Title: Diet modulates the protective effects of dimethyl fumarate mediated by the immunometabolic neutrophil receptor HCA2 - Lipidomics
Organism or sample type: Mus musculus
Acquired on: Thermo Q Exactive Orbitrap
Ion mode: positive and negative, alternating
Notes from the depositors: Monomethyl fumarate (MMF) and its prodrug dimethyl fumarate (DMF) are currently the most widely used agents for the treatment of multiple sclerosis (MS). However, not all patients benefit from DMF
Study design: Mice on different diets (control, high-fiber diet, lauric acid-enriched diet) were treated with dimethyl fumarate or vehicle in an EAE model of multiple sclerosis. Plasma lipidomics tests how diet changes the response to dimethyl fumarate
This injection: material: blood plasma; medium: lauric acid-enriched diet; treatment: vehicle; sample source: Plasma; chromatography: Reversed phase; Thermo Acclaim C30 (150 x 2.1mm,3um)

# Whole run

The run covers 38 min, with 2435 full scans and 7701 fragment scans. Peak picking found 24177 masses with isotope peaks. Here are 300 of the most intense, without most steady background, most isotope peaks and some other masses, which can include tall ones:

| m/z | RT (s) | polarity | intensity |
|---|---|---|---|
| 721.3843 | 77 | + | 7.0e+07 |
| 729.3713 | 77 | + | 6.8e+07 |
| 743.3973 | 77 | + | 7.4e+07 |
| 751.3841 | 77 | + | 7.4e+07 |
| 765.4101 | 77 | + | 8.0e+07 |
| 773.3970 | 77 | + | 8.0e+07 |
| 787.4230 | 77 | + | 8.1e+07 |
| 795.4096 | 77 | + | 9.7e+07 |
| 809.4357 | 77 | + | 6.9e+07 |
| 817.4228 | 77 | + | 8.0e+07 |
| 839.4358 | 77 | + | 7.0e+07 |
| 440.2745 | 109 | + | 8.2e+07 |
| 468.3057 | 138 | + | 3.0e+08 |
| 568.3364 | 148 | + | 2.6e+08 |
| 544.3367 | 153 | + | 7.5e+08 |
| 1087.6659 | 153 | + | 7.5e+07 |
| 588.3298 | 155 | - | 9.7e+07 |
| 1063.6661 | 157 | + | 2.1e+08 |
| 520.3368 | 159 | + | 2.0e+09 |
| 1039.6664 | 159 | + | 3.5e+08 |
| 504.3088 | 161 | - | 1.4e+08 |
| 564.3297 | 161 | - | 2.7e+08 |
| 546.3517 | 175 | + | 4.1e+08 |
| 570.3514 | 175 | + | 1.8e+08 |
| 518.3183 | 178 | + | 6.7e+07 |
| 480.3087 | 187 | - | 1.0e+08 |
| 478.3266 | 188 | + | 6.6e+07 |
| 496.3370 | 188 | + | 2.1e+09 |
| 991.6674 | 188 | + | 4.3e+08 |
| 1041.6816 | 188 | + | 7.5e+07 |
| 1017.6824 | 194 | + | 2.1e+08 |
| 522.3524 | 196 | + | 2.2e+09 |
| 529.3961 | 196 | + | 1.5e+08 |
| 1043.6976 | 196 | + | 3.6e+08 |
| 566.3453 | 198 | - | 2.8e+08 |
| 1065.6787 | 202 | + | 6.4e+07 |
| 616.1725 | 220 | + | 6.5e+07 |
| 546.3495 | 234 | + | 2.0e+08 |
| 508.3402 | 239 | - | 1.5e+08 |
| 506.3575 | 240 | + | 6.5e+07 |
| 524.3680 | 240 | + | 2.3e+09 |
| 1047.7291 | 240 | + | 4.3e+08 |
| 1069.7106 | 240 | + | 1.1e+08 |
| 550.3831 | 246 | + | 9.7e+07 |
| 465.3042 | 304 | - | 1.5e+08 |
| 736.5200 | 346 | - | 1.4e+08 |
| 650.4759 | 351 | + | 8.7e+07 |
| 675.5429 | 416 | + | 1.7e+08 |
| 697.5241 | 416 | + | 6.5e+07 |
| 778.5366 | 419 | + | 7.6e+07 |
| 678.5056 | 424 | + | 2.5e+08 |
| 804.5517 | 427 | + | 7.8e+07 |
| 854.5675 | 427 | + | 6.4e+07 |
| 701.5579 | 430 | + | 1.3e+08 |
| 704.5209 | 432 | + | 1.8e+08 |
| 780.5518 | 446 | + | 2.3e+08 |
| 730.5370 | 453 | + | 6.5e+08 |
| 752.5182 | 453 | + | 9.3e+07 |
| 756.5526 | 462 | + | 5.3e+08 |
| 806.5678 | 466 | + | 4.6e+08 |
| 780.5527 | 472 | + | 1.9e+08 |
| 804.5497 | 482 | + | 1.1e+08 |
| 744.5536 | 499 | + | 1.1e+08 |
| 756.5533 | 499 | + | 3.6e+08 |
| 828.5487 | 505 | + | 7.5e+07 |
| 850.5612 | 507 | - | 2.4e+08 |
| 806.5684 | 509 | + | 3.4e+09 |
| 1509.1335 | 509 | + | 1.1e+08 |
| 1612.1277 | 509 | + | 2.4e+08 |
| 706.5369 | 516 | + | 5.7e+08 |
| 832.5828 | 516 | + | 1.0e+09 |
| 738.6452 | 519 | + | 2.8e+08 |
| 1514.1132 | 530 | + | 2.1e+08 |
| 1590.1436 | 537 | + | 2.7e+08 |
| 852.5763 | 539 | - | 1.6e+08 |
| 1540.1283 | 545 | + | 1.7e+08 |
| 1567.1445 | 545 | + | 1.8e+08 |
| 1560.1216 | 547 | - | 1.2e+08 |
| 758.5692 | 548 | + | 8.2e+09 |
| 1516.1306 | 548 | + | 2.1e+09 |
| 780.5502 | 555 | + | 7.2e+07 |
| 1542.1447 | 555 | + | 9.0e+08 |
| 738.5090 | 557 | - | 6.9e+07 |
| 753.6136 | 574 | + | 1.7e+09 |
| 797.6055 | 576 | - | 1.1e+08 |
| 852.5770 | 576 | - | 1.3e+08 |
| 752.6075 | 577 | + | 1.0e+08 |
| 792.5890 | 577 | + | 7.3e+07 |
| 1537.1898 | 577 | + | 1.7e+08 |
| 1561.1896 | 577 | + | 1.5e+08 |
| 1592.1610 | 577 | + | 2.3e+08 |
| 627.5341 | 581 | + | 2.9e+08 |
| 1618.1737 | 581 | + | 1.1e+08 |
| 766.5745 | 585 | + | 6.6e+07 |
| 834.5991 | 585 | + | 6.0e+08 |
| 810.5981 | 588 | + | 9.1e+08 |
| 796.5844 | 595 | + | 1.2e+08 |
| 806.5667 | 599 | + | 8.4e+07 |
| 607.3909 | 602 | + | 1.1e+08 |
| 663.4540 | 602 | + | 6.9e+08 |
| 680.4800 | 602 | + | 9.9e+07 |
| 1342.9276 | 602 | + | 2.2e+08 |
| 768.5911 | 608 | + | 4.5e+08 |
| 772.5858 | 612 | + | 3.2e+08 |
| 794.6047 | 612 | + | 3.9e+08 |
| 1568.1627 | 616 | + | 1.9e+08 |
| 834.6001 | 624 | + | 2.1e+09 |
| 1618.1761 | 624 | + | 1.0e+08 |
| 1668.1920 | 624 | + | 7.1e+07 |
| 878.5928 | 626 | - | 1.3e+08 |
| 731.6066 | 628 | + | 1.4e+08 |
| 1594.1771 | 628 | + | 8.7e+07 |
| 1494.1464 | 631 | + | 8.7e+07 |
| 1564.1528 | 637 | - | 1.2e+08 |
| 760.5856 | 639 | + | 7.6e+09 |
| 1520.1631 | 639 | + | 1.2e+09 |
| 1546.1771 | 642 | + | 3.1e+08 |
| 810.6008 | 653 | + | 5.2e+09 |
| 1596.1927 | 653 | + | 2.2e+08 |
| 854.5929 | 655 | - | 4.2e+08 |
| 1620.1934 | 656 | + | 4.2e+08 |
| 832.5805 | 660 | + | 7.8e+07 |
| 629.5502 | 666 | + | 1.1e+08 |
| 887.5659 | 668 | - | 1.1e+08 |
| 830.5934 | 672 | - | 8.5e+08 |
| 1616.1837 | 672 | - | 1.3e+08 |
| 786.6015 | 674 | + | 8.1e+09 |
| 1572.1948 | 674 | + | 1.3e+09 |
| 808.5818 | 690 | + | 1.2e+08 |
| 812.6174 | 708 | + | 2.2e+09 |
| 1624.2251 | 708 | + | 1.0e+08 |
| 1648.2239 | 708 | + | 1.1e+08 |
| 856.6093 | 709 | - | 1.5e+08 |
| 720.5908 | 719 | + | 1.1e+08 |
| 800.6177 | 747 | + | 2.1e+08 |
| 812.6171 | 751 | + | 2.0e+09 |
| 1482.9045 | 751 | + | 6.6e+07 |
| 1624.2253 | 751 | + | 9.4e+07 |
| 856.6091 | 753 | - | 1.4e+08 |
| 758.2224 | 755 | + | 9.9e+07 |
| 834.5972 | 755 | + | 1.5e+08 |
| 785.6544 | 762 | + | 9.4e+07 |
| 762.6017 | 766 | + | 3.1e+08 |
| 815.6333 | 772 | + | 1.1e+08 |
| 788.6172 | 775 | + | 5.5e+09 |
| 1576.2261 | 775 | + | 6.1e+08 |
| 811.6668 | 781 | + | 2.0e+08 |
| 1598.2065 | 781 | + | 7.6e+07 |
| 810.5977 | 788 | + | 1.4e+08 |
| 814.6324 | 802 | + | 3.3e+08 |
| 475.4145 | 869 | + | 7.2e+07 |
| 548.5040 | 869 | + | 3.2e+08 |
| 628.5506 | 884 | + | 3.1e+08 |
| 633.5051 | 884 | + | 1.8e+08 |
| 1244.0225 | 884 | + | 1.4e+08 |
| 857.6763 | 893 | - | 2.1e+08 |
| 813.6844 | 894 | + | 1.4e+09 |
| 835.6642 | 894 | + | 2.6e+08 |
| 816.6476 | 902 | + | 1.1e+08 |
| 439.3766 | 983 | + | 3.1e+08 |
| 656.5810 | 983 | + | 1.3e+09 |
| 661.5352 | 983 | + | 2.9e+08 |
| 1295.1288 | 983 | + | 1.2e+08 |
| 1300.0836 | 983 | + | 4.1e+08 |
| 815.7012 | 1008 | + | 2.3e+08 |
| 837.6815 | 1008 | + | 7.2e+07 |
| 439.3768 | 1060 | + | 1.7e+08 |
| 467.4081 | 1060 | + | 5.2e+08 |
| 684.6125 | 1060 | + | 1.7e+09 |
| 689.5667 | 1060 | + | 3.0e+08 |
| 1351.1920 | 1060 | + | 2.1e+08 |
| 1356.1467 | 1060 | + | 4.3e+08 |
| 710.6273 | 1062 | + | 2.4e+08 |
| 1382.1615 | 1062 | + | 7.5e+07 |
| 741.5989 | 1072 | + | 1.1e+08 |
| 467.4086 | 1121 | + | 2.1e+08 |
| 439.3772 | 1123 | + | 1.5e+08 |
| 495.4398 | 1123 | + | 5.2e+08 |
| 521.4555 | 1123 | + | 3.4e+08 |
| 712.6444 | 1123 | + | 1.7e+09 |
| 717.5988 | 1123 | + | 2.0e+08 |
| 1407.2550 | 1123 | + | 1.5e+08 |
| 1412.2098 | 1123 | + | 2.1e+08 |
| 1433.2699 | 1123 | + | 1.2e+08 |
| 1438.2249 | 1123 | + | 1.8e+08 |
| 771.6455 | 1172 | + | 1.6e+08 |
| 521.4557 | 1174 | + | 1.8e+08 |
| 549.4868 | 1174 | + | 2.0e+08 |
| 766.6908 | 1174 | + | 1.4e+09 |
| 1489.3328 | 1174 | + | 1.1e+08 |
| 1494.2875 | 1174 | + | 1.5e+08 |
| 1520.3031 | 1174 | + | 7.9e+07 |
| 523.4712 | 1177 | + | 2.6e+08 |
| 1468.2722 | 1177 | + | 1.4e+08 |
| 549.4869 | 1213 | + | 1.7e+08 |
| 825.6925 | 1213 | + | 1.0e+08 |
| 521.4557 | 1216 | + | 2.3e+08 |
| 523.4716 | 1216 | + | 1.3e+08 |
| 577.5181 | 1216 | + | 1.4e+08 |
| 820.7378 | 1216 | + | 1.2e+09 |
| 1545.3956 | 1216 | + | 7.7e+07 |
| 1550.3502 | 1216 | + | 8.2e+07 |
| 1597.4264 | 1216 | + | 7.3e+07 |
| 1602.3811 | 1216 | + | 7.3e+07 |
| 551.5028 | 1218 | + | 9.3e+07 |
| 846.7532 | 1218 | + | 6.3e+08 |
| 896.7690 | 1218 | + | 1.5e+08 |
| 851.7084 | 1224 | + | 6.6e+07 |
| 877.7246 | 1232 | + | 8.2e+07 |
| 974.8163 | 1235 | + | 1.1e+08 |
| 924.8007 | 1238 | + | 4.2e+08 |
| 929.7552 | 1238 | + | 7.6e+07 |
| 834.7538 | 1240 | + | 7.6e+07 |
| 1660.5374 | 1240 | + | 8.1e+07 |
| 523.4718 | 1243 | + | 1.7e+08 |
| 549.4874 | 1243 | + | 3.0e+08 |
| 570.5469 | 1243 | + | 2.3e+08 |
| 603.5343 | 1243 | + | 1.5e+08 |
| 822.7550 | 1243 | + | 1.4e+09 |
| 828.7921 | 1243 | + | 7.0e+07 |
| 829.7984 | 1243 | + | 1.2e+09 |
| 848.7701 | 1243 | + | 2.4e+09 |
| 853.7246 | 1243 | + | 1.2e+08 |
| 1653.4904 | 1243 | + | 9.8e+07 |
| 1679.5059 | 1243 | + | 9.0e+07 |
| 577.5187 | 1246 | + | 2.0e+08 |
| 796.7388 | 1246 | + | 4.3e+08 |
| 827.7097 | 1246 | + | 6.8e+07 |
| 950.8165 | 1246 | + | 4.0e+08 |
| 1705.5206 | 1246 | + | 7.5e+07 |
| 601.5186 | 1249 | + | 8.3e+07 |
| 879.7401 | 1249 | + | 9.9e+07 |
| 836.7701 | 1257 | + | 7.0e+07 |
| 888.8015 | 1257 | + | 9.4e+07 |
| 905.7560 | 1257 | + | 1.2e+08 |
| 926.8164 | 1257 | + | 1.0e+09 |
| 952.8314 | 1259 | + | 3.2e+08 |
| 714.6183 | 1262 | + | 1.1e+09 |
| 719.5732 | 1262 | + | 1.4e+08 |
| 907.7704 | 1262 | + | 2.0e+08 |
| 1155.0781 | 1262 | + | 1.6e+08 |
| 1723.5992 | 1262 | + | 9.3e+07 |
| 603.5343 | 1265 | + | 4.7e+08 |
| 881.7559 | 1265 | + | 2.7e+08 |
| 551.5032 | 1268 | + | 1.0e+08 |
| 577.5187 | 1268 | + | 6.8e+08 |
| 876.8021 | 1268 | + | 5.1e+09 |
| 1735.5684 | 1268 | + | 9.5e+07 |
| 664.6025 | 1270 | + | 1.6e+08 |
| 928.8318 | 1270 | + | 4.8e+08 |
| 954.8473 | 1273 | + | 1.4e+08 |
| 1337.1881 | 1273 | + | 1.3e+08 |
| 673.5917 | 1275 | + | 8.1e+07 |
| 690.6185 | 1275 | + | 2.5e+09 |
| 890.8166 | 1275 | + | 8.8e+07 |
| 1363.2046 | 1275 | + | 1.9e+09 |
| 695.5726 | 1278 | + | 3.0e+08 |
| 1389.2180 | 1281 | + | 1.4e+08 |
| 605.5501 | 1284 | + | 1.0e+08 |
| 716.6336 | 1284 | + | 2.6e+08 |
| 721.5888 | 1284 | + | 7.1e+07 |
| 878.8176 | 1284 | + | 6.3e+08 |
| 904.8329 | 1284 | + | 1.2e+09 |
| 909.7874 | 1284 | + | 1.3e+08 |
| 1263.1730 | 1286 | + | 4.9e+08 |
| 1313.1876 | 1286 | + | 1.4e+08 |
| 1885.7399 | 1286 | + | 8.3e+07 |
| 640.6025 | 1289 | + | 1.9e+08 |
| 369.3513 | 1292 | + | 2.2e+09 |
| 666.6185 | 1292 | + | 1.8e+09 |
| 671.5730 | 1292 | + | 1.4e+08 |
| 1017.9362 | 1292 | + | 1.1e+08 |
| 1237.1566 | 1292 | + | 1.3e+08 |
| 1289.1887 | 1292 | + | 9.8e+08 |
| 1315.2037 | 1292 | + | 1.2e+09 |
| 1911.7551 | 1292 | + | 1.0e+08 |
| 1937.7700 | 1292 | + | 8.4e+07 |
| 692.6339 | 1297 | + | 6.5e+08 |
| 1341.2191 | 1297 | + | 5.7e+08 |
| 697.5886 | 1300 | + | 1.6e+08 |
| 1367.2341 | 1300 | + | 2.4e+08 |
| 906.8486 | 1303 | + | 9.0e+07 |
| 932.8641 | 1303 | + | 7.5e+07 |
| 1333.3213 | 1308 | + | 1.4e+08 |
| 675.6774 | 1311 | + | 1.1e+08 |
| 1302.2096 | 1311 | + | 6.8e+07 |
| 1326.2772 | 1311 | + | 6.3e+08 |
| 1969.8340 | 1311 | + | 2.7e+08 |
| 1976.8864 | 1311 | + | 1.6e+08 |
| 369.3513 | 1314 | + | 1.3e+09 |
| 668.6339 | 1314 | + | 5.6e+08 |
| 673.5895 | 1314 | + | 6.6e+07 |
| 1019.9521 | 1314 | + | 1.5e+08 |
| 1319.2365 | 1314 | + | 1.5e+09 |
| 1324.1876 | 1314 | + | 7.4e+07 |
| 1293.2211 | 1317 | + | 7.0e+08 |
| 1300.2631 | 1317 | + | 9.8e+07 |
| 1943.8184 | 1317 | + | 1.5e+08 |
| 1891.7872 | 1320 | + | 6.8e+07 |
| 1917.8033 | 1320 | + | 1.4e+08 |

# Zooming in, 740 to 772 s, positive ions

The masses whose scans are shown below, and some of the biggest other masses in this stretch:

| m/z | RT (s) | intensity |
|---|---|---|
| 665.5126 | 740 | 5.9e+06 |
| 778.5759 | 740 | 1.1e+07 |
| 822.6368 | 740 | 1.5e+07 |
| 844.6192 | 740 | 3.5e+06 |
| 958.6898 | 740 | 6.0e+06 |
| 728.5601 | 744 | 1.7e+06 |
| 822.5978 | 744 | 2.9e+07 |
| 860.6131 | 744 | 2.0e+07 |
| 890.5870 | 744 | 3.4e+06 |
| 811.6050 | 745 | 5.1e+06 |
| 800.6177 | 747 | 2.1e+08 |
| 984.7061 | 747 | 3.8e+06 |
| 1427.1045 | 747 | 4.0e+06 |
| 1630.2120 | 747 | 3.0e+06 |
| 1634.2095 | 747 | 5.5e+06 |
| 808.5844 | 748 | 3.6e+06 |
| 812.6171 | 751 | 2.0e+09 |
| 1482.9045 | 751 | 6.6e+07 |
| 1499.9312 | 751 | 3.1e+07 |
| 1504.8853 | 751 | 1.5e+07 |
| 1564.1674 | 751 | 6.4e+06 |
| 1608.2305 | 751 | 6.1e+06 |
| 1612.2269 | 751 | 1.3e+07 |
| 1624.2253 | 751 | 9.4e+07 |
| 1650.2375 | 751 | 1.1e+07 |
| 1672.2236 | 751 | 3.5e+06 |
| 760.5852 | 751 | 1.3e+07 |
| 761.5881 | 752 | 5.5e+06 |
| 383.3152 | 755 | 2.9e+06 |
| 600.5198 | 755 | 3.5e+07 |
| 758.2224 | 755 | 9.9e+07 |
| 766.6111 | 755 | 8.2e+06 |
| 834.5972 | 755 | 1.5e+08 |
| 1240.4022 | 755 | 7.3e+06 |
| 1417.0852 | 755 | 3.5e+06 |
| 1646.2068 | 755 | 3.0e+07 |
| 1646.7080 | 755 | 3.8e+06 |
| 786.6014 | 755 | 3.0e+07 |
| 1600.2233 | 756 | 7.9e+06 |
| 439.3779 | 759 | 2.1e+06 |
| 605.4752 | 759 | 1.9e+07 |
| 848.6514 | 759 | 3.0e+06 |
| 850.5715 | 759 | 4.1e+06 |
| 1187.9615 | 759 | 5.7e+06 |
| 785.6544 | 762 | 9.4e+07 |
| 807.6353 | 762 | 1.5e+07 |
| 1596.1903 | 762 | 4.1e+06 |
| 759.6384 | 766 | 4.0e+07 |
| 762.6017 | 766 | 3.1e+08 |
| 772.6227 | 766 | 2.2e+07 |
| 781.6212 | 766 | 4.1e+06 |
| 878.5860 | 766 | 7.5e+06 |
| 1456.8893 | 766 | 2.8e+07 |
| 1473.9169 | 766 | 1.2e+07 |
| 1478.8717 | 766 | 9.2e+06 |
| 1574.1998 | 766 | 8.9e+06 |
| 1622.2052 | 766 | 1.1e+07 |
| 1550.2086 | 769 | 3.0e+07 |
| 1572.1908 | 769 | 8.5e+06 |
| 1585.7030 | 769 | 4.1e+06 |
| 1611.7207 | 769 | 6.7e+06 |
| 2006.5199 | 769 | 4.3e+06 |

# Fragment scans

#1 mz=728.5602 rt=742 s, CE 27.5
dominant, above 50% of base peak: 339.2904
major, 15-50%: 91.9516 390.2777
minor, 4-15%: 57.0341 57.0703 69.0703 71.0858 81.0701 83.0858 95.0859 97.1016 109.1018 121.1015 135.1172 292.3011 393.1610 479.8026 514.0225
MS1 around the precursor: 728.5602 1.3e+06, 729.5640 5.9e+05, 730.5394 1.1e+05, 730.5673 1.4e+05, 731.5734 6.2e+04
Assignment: Ion C41H79NO7P+, likely [M+H]+ of C41H78NO7P; structure open. (p = 0.93).
Annotated peaks: 57.0341 C3H5O+ | 57.0703 C4H9+ | 69.0703 C5H9+ | 71.0858 C5H11+ | 81.0701 C6H9+ | 83.0858 C6H11+ | 95.0859 C7H11+ | 97.1016 C7H13+ | 109.1018 C8H13+ | 121.1015 C9H13+ | 135.1172 C10H15+ | 292.3011 C20H38N+ | 339.2904 C21H39O3+

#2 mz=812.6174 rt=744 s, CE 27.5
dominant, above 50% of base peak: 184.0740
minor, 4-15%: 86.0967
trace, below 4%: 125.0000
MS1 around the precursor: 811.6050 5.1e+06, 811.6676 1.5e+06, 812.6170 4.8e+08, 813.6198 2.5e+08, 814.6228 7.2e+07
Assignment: [M+H]+ of PC 38:3, C46H86NO8P. (p = 0.96).
Annotated peaks: 86.0967 C5H12N+ | 184.0740 C5H15NO4P+

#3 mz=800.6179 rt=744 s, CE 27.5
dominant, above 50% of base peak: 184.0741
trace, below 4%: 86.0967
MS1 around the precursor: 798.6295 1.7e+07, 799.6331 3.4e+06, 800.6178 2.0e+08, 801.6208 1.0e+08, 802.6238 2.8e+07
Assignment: Ion C45H87NO8P+, likely [M+H]+ of C45H86NO8P; structure open. (p = 0.83).
Annotated peaks: 184.0741 C5H15NO4P+

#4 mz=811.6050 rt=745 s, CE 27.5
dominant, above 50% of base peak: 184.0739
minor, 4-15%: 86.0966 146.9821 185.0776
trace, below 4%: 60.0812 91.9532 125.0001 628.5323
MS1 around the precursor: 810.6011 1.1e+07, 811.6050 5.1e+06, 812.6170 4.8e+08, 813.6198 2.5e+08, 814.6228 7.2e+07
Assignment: [M+H]+ of PC 38:4, C46H84NO8P. The selected precursor is its M+1 isotope peak. (p = 0.91)

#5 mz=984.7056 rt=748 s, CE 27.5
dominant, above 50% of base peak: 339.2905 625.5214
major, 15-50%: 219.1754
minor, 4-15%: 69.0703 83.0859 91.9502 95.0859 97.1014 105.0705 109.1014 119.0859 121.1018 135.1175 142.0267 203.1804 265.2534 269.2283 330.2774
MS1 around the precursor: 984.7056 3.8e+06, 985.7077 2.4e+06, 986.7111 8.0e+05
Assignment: Low-mass fragments fit 135.1175 C10H15+, 121.1018 C9H13+, 119.0859 C9H11+, 105.0705 C8H9+, 97.1014 C7H13+, 95.0859 C7H11+, 83.0859 C6H11+, 69.0703 C5H9+. No formula scored well. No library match.

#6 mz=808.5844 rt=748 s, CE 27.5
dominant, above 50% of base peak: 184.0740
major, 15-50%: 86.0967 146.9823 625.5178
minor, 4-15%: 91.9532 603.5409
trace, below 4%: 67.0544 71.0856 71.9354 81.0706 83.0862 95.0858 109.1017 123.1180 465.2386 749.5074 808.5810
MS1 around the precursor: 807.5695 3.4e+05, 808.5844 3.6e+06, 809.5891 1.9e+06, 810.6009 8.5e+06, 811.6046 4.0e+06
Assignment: Tentative composition C44H84NNaO8P+. A better scan would help confirm this. (p = 0.75).
Annotated peaks: 86.0967 C5H12N+ | 146.9823 C2H5NaO4P+ | 603.5409 C39H71O4+ | 808.5810 C44H84NNaO8P+ precursor

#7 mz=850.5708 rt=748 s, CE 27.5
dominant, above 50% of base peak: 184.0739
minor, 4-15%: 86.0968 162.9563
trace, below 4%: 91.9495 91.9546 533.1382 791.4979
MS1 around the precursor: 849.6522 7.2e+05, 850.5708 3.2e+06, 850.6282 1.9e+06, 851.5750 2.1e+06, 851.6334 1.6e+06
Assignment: Likely the lipid PC 38:3 (C46H86NO8P, [M+K]+). This ion alone may not settle the call. (p = 0.82).
Annotated peaks: 86.0968 C5H12N+ | 162.9563 C2H5KO4P+

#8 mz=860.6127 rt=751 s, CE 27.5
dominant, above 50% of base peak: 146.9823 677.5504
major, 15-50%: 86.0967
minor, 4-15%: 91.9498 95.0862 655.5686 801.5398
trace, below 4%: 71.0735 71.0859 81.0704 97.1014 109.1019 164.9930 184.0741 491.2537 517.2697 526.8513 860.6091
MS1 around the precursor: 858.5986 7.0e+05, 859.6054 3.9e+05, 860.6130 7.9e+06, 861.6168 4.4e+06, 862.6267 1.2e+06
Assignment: Tentative composition C48H88NNaO8P+. (p = 0.61).
Annotated peaks: 86.0967 C5H12N+ | 95.0862 C7H11+ | 146.9823 C2H5NaO4P+ | 801.5398 C45H79NaO8P+ | 860.6091 C48H88NNaO8P+ precursor

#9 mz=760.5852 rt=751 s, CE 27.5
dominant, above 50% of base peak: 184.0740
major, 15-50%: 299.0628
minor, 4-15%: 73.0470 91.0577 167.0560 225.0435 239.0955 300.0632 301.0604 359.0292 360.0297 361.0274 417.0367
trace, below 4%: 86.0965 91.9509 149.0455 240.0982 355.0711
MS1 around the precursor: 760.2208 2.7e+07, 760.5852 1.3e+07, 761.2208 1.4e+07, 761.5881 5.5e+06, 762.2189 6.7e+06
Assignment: Ion C42H83NO8P+, likely [M+H]+ of C42H82NO8P; structure open. (p = 0.93) The spectrum may be mixed.
Annotated peaks: 184.0740 C5H15NO4P+

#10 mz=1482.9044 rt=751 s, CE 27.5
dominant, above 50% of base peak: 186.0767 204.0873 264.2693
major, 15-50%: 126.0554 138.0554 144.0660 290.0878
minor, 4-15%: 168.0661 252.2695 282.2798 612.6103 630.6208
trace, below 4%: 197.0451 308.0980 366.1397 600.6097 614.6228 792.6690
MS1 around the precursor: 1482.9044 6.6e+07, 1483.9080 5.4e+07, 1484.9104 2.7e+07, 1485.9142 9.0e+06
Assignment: Ion C73H132N3O27+, likely [M+H]+ of C73H131N3O27; structure open. (p = 0.75).
Ranked candidates for C73H131N3O27 [M+H]+: 0.10 CCCCCCCCC=CCCCCCCCCCCCCCC(=O)NC(COC1OC(CO)C(OC2OC(CO)C(OC3OC(CO)C(O)C(O)C3NC(C)=O)C(OC3(C(=O)O)CC(O)C(NC(=O)CO)C(C(O)C(O)CO)O3)C2O)C(O)C1O)C(O)C=CCCCCCCCCCCCCC | 0.90 something else
Annotated peaks: 126.0554 C6H8NO2+ | 138.0554 C7H8NO2+ | 144.0660 C6H10NO3+ | 168.0661 C8H10NO3+ | 186.0767 C8H12NO4+ | 204.0873 C8H14NO5+ | 252.2695 C17H34N+ | 264.2693 C18H34N+ | 282.2798 C18H36NO+ | 290.0878 C11H16NO8+

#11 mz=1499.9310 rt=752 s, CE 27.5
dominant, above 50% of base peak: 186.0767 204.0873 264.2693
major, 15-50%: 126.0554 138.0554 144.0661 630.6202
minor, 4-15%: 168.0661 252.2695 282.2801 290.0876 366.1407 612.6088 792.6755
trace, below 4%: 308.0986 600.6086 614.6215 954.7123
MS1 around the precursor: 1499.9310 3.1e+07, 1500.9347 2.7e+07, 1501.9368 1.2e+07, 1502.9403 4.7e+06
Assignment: Comes out with scan 10, and the two masses fit one molecule, C73H131N3O27, as [M+H]+ there and [M+NH4]+ here. So this ion is probably C73H135N4O27+.
Annotated peaks: 126.0554 C6H8NO2+ | 138.0554 C7H8NO2+ | 144.0661 C6H10NO3+ | 168.0661 C8H10NO3+ | 186.0767 C8H12NO4+ | 204.0873 C8H14NO5+ | 252.2695 C17H34N+ | 264.2693 C18H34N+ | 282.2801 C18H36NO+ | 290.0876 C11H16NO8+ | 366.1407 C14H24NO10+

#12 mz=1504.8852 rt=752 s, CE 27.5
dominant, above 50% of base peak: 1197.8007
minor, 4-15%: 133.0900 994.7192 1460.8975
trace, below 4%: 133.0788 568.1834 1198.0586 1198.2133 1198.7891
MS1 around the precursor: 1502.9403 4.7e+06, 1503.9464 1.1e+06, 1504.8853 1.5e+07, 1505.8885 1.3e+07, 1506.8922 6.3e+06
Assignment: Appears at about the same time as scan 10, and together they fit one molecule, C73H131N3O27, as [M+H]+ there and [M+Na]+ here. The ion is then C73H131N3NaO27+.
Annotated peaks: 1460.8975 C72H131N3NaO25+

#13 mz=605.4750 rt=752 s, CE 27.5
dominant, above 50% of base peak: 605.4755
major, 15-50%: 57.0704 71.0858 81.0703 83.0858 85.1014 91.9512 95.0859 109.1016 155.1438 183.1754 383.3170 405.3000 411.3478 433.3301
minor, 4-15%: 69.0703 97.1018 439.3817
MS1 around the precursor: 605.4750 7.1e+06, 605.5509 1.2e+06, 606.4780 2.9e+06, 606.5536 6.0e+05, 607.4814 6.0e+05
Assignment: Ion C35H66NaO6+, likely [M+Na]+ of C35H66O6; structure open. (p = 0.98).
Annotated peaks: 57.0704 C4H9+ | 69.0703 C5H9+ | 71.0858 C5H11+ | 81.0703 C6H9+ | 83.0858 C6H11+ | 85.1014 C6H13+ | 95.0859 C7H11+ | 97.1018 C7H13+ | 109.1016 C8H13+ | 155.1438 C10H19O+ | 183.1754 C12H23O+ | 405.3000 C23H42NaO4+ | 433.3301 C25H46NaO4+ | 439.3817 C27H51O4+ | 605.4755 C35H66NaO6+ precursor

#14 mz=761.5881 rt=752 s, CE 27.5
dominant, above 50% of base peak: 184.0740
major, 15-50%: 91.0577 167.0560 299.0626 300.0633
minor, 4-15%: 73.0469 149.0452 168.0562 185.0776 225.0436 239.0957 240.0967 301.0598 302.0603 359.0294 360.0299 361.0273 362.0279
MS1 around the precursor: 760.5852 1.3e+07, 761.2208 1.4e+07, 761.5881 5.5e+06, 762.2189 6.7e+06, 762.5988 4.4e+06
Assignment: The ion is C42H83NO8P+. The selected precursor is its M+1 isotope peak. The spectrum may be mixed.

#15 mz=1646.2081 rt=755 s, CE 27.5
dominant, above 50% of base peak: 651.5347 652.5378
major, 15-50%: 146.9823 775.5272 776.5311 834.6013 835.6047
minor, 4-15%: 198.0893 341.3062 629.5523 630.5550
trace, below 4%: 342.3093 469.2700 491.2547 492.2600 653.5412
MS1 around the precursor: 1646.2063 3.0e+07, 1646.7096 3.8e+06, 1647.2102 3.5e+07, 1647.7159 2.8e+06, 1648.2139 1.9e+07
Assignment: Appears at about the same time as scan 2, and the two masses fit one molecule, C46H86NO8P, as [M+H]+ there and [2M+Na]+ here. The ion is then C92H172N2NaO16P2+.

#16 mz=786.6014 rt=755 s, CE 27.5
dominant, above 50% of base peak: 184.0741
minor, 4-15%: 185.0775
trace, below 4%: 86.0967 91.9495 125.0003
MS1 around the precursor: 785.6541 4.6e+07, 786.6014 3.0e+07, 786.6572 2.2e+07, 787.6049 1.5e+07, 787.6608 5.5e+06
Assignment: Lipid: PC 36:2 (C44H84NO8P, [M+H]+).
Annotated peaks: 184.0741 C5H15NO4P+

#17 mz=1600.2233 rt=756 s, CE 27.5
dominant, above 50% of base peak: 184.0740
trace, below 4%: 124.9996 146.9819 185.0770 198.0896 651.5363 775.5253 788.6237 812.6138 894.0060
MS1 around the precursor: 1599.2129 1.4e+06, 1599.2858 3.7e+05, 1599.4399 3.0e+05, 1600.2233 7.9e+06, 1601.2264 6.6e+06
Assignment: Tentative composition C90H173N2O16P2+.
Annotated peaks: 184.0740 C5H15NO4P+

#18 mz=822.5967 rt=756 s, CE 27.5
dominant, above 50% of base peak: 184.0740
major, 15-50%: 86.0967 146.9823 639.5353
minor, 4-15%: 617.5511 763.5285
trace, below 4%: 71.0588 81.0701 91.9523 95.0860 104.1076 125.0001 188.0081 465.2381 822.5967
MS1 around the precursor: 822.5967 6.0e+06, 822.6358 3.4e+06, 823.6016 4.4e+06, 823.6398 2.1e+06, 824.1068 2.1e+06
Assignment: Elutes with scan 3, and together they fit one molecule, C45H86NO8P, as [M+H]+ there and [M+Na]+ here. So this ion is probably C45H86NNaO8P+.
Annotated peaks: 86.0967 C5H12N+ | 146.9823 C2H5NaO4P+ | 763.5285 C42H77NaO8P+ | 822.5967 C45H86NNaO8P+ precursor

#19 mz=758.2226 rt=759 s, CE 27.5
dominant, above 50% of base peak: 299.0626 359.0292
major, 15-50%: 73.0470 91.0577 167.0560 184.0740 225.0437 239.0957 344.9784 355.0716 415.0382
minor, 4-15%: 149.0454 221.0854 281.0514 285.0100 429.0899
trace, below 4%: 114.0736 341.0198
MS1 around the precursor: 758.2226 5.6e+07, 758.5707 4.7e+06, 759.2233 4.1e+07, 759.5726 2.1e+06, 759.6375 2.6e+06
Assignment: Reads as siloxane background ion. (p = 0.95)

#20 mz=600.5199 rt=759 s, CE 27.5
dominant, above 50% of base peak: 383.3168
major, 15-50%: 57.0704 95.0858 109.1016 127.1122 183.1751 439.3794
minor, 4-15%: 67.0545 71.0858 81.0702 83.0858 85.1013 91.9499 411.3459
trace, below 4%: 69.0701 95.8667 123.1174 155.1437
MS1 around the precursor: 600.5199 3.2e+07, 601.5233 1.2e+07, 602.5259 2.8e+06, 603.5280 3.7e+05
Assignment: Comes out with scan 13, and together they fit one molecule, C35H66O6, as [M+Na]+ there and [M+NH4]+ here. [M+NH4]+ of TG 32:0, C35H66O6 (rule-based lipid annotation).
Annotated peaks: 57.0704 C4H9+ | 67.0545 C5H7+ | 71.0858 C5H11+ | 81.0702 C6H9+ | 83.0858 C6H11+ | 85.1013 C6H13+ | 95.0858 C7H11+ | 109.1016 C8H13+ | 127.1122 C8H15O+ | 183.1751 C12H23O+ | 383.3168 C23H43O4+ | 411.3459 C25H47O4+ | 439.3794 C27H51O4+

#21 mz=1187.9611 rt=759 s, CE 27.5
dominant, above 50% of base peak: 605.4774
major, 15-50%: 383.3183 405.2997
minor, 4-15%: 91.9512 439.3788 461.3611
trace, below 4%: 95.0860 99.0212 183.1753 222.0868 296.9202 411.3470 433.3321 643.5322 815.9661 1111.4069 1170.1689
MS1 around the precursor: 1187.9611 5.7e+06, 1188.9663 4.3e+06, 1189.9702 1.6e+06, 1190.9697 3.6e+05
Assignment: Appears at about the same time as scan 20, and together they fit one molecule, C35H66O6, as [M+NH4]+ there and [2M+Na]+ here. So this ion is probably C70H132NaO12+.

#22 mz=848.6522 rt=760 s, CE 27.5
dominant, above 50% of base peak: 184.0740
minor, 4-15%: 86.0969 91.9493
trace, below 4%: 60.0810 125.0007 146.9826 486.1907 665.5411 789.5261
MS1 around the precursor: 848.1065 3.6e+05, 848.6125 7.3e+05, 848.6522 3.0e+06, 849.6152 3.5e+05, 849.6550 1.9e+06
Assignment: Ion C50H91NO7P+, likely [M+H]+ of C50H90NO7P; structure open. (p = 0.86).
Annotated peaks: 86.0969 C5H12N+ | 184.0740 C5H15NO4P+

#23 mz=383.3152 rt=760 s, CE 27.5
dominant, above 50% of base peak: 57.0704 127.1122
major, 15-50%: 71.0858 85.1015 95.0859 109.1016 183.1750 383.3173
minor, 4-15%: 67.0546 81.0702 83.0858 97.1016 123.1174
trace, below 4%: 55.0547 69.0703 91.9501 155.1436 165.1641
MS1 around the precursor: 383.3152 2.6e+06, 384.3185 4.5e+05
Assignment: Tentative composition C23H43O4+.
Annotated peaks: 57.0704 C4H9+ | 67.0546 C5H7+ | 71.0858 C5H11+ | 81.0702 C6H9+ | 83.0858 C6H11+ | 85.1015 C6H13+ | 95.0859 C7H11+ | 97.1016 C7H13+ | 109.1016 C8H13+ | 123.1174 C9H15+ | 127.1122 C8H15O+ | 183.1750 C12H23O+ | 383.3173 C23H43O4+ precursor

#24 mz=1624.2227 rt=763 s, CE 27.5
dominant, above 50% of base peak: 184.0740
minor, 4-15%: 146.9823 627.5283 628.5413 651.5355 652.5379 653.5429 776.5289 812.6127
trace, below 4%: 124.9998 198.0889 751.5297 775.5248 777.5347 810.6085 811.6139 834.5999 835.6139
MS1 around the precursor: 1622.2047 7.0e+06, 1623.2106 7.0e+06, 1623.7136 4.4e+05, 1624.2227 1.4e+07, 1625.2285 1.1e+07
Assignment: This mass peaks at the same time as that of scan 2, and the two masses fit one molecule, C46H86NO8P, as [M+H]+ there and [2M+H]+ here. [2M+H]+ of PC 38:3, C46H86NO8P. This ion alone may not settle the call. (p = 0.91).
Annotated peaks: 184.0740 C5H15NO4P+

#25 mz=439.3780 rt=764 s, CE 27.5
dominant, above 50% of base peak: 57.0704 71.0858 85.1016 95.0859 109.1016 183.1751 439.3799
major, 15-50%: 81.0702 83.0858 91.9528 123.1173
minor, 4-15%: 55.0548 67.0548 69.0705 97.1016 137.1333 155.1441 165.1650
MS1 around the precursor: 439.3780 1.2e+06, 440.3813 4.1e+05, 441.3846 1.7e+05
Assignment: Ion C27H51O4+, likely [M+H-H2O]+ of C27H52O5; structure open. (p = 0.93). Likely class: Glycerolipids.
Annotated peaks: 55.0548 C4H7+ | 57.0704 C4H9+ | 67.0548 C5H7+ | 69.0705 C5H9+ | 71.0858 C5H11+ | 81.0702 C6H9+ | 83.0858 C6H11+ | 85.1016 C6H13+ | 95.0859 C7H11+ | 97.1016 C7H13+ | 109.1016 C8H13+ | 123.1173 C9H15+ | 137.1333 C10H17+ | 155.1441 C10H19O+ | 165.1650 C12H21+ | 183.1751 C12H23O+ | 439.3799 C27H51O4+ precursor

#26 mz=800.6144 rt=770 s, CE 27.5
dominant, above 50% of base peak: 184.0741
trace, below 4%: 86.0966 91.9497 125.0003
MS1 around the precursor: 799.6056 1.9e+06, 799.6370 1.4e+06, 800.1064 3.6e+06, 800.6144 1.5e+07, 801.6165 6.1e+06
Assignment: Ion C45H87NO8P+, likely [M+H]+ of C45H86NO8P; structure open. (p = 1.00).
Annotated peaks: 184.0741 C5H15NO4P+

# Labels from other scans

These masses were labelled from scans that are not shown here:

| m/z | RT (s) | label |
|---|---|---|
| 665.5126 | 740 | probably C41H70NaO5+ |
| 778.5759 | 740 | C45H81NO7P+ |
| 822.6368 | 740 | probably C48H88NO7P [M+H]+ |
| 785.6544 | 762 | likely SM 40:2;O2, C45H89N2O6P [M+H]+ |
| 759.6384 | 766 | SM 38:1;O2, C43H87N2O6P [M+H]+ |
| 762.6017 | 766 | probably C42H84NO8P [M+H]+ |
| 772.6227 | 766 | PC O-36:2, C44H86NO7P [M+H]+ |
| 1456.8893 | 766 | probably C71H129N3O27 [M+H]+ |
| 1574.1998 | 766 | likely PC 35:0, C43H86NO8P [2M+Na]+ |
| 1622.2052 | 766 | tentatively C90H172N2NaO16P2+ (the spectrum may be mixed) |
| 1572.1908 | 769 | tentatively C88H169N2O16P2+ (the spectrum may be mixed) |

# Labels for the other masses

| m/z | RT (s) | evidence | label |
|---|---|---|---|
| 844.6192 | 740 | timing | probably [M+Na]+ of the molecule that gives 822.6368 (C48H88NO7P) |
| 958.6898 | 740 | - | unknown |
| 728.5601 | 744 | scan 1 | probably C41H78NO7P [M+H]+ |
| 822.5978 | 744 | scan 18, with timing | probably [M+Na]+ of the molecule that gives 800.6177 (C45H86NO8P) |
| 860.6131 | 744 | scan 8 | tentatively C48H88NNaO8P+ |
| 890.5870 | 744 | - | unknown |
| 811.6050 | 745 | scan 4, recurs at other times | perhaps an isotope peak of C46H85NO8P+ (perhaps background, or a peak's tail) |
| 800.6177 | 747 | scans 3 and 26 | probably C45H86NO8P [M+H]+ |
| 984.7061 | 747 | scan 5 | unknown |
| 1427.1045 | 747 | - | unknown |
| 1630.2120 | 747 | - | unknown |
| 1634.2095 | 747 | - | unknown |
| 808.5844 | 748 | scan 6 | tentatively C44H84NNaO8P+ |
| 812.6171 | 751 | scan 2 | PC 38:3, C46H86NO8P [M+H]+ |
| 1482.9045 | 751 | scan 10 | probably C73H131N3O27 [M+H]+ |
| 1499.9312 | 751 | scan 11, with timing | probably [M+NH4]+ of the molecule that gives 1482.9045 (C73H131N3O27) |
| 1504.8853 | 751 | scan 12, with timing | probably [M+Na]+ of the molecule that gives 1482.9045 (C73H131N3O27) |
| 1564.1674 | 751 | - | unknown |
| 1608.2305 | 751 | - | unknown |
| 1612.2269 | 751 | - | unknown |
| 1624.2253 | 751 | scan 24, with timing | probably [2M+H]+ of the molecule that gives 812.6171 (PC 38:3) |
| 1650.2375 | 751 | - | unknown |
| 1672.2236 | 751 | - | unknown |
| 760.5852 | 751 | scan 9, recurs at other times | probably C42H82NO8P [M+H]+ (the spectrum may be mixed) (perhaps background, or a peak's tail) |
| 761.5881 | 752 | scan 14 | perhaps an isotope peak of C42H83NO8P+ |
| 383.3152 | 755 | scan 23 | tentatively C23H43O4+ |
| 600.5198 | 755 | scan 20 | TG 32:0, C35H66O6 [M+NH4]+ |
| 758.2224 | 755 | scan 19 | probably a siloxane background ion |
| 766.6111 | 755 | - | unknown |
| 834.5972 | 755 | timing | probably [M+Na]+ of the molecule that gives 812.6171 (PC 38:3) |
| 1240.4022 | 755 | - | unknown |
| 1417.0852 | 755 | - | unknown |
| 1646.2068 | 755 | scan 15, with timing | probably [2M+Na]+ of the molecule that gives 812.6171 (PC 38:3) |
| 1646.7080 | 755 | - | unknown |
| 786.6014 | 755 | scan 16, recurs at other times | PC 36:2, C44H84NO8P [M+H]+ (perhaps background, or a peak's tail) |
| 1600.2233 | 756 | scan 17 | tentatively C90H173N2O16P2+ |
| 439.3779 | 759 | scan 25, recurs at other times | probably C27H52O5 [M+H-H2O]+ (perhaps background, or a peak's tail) |
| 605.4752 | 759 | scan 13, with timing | probably [M+Na]+ of the molecule that gives 600.5198 (TG 32:0) |
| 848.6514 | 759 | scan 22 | probably C50H90NO7P [M+H]+ |
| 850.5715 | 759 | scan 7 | likely PC 38:3, C46H86NO8P [M+K]+ |
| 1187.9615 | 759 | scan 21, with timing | probably [2M+Na]+ of the molecule that gives 600.5198 (TG 32:0) |
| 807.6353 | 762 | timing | probably [M+Na]+ of the molecule that gives 785.6544 (likely SM 40:2;O2) |
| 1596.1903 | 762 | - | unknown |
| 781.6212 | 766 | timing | probably [M+Na]+ of the molecule that gives 759.6384 (SM 38:1;O2) |
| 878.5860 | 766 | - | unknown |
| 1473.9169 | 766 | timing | probably [M+NH4]+ of the molecule that gives 1456.8893 (C71H129N3O27) |
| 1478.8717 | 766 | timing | probably [M+Na]+ of the molecule that gives 1456.8893 (C71H129N3O27) |
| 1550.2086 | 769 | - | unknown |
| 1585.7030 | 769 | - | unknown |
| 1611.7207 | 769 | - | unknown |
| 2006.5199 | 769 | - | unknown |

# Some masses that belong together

- At 740 s, 2 masses probably come from one molecule, C48H88NO7P: 822.6368 [M+H]+ and 844.6192 [M+Na]+.
- At 747 s, 2 masses probably come from one molecule, C45H86NO8P: 800.6177 [M+H]+ and 822.5978 [M+Na]+.
- At 751 s, 4 masses probably come from one molecule, PC 38:3 (C46H86NO8P): 812.6171 [M+H]+, 834.5972 [M+Na]+, 1624.2253 [2M+H]+ and 1646.2068 [2M+Na]+.
- At 751 s, 3 masses probably come from one molecule, C73H131N3O27: 1482.9045 [M+H]+, 1504.8853 [M+Na]+ and 1499.9312 [M+NH4]+.
- At 755 s, 3 masses probably come from one molecule, TG 32:0 (C35H66O6): 600.5198 [M+NH4]+, 605.4752 [M+Na]+ and 1187.9615 [2M+Na]+.
- At 762 s, 2 masses probably come from one molecule, likely SM 40:2;O2 (C45H89N2O6P): 785.6544 [M+H]+ and 807.6353 [M+Na]+.
- At 766 s, 2 masses probably come from one molecule, SM 38:1;O2 (C43H87N2O6P): 759.6384 [M+H]+ and 781.6212 [M+Na]+.
- At 766 s, 3 masses probably come from one molecule, C71H129N3O27: 1456.8893 [M+H]+, 1478.8717 [M+Na]+ and 1473.9169 [M+NH4]+.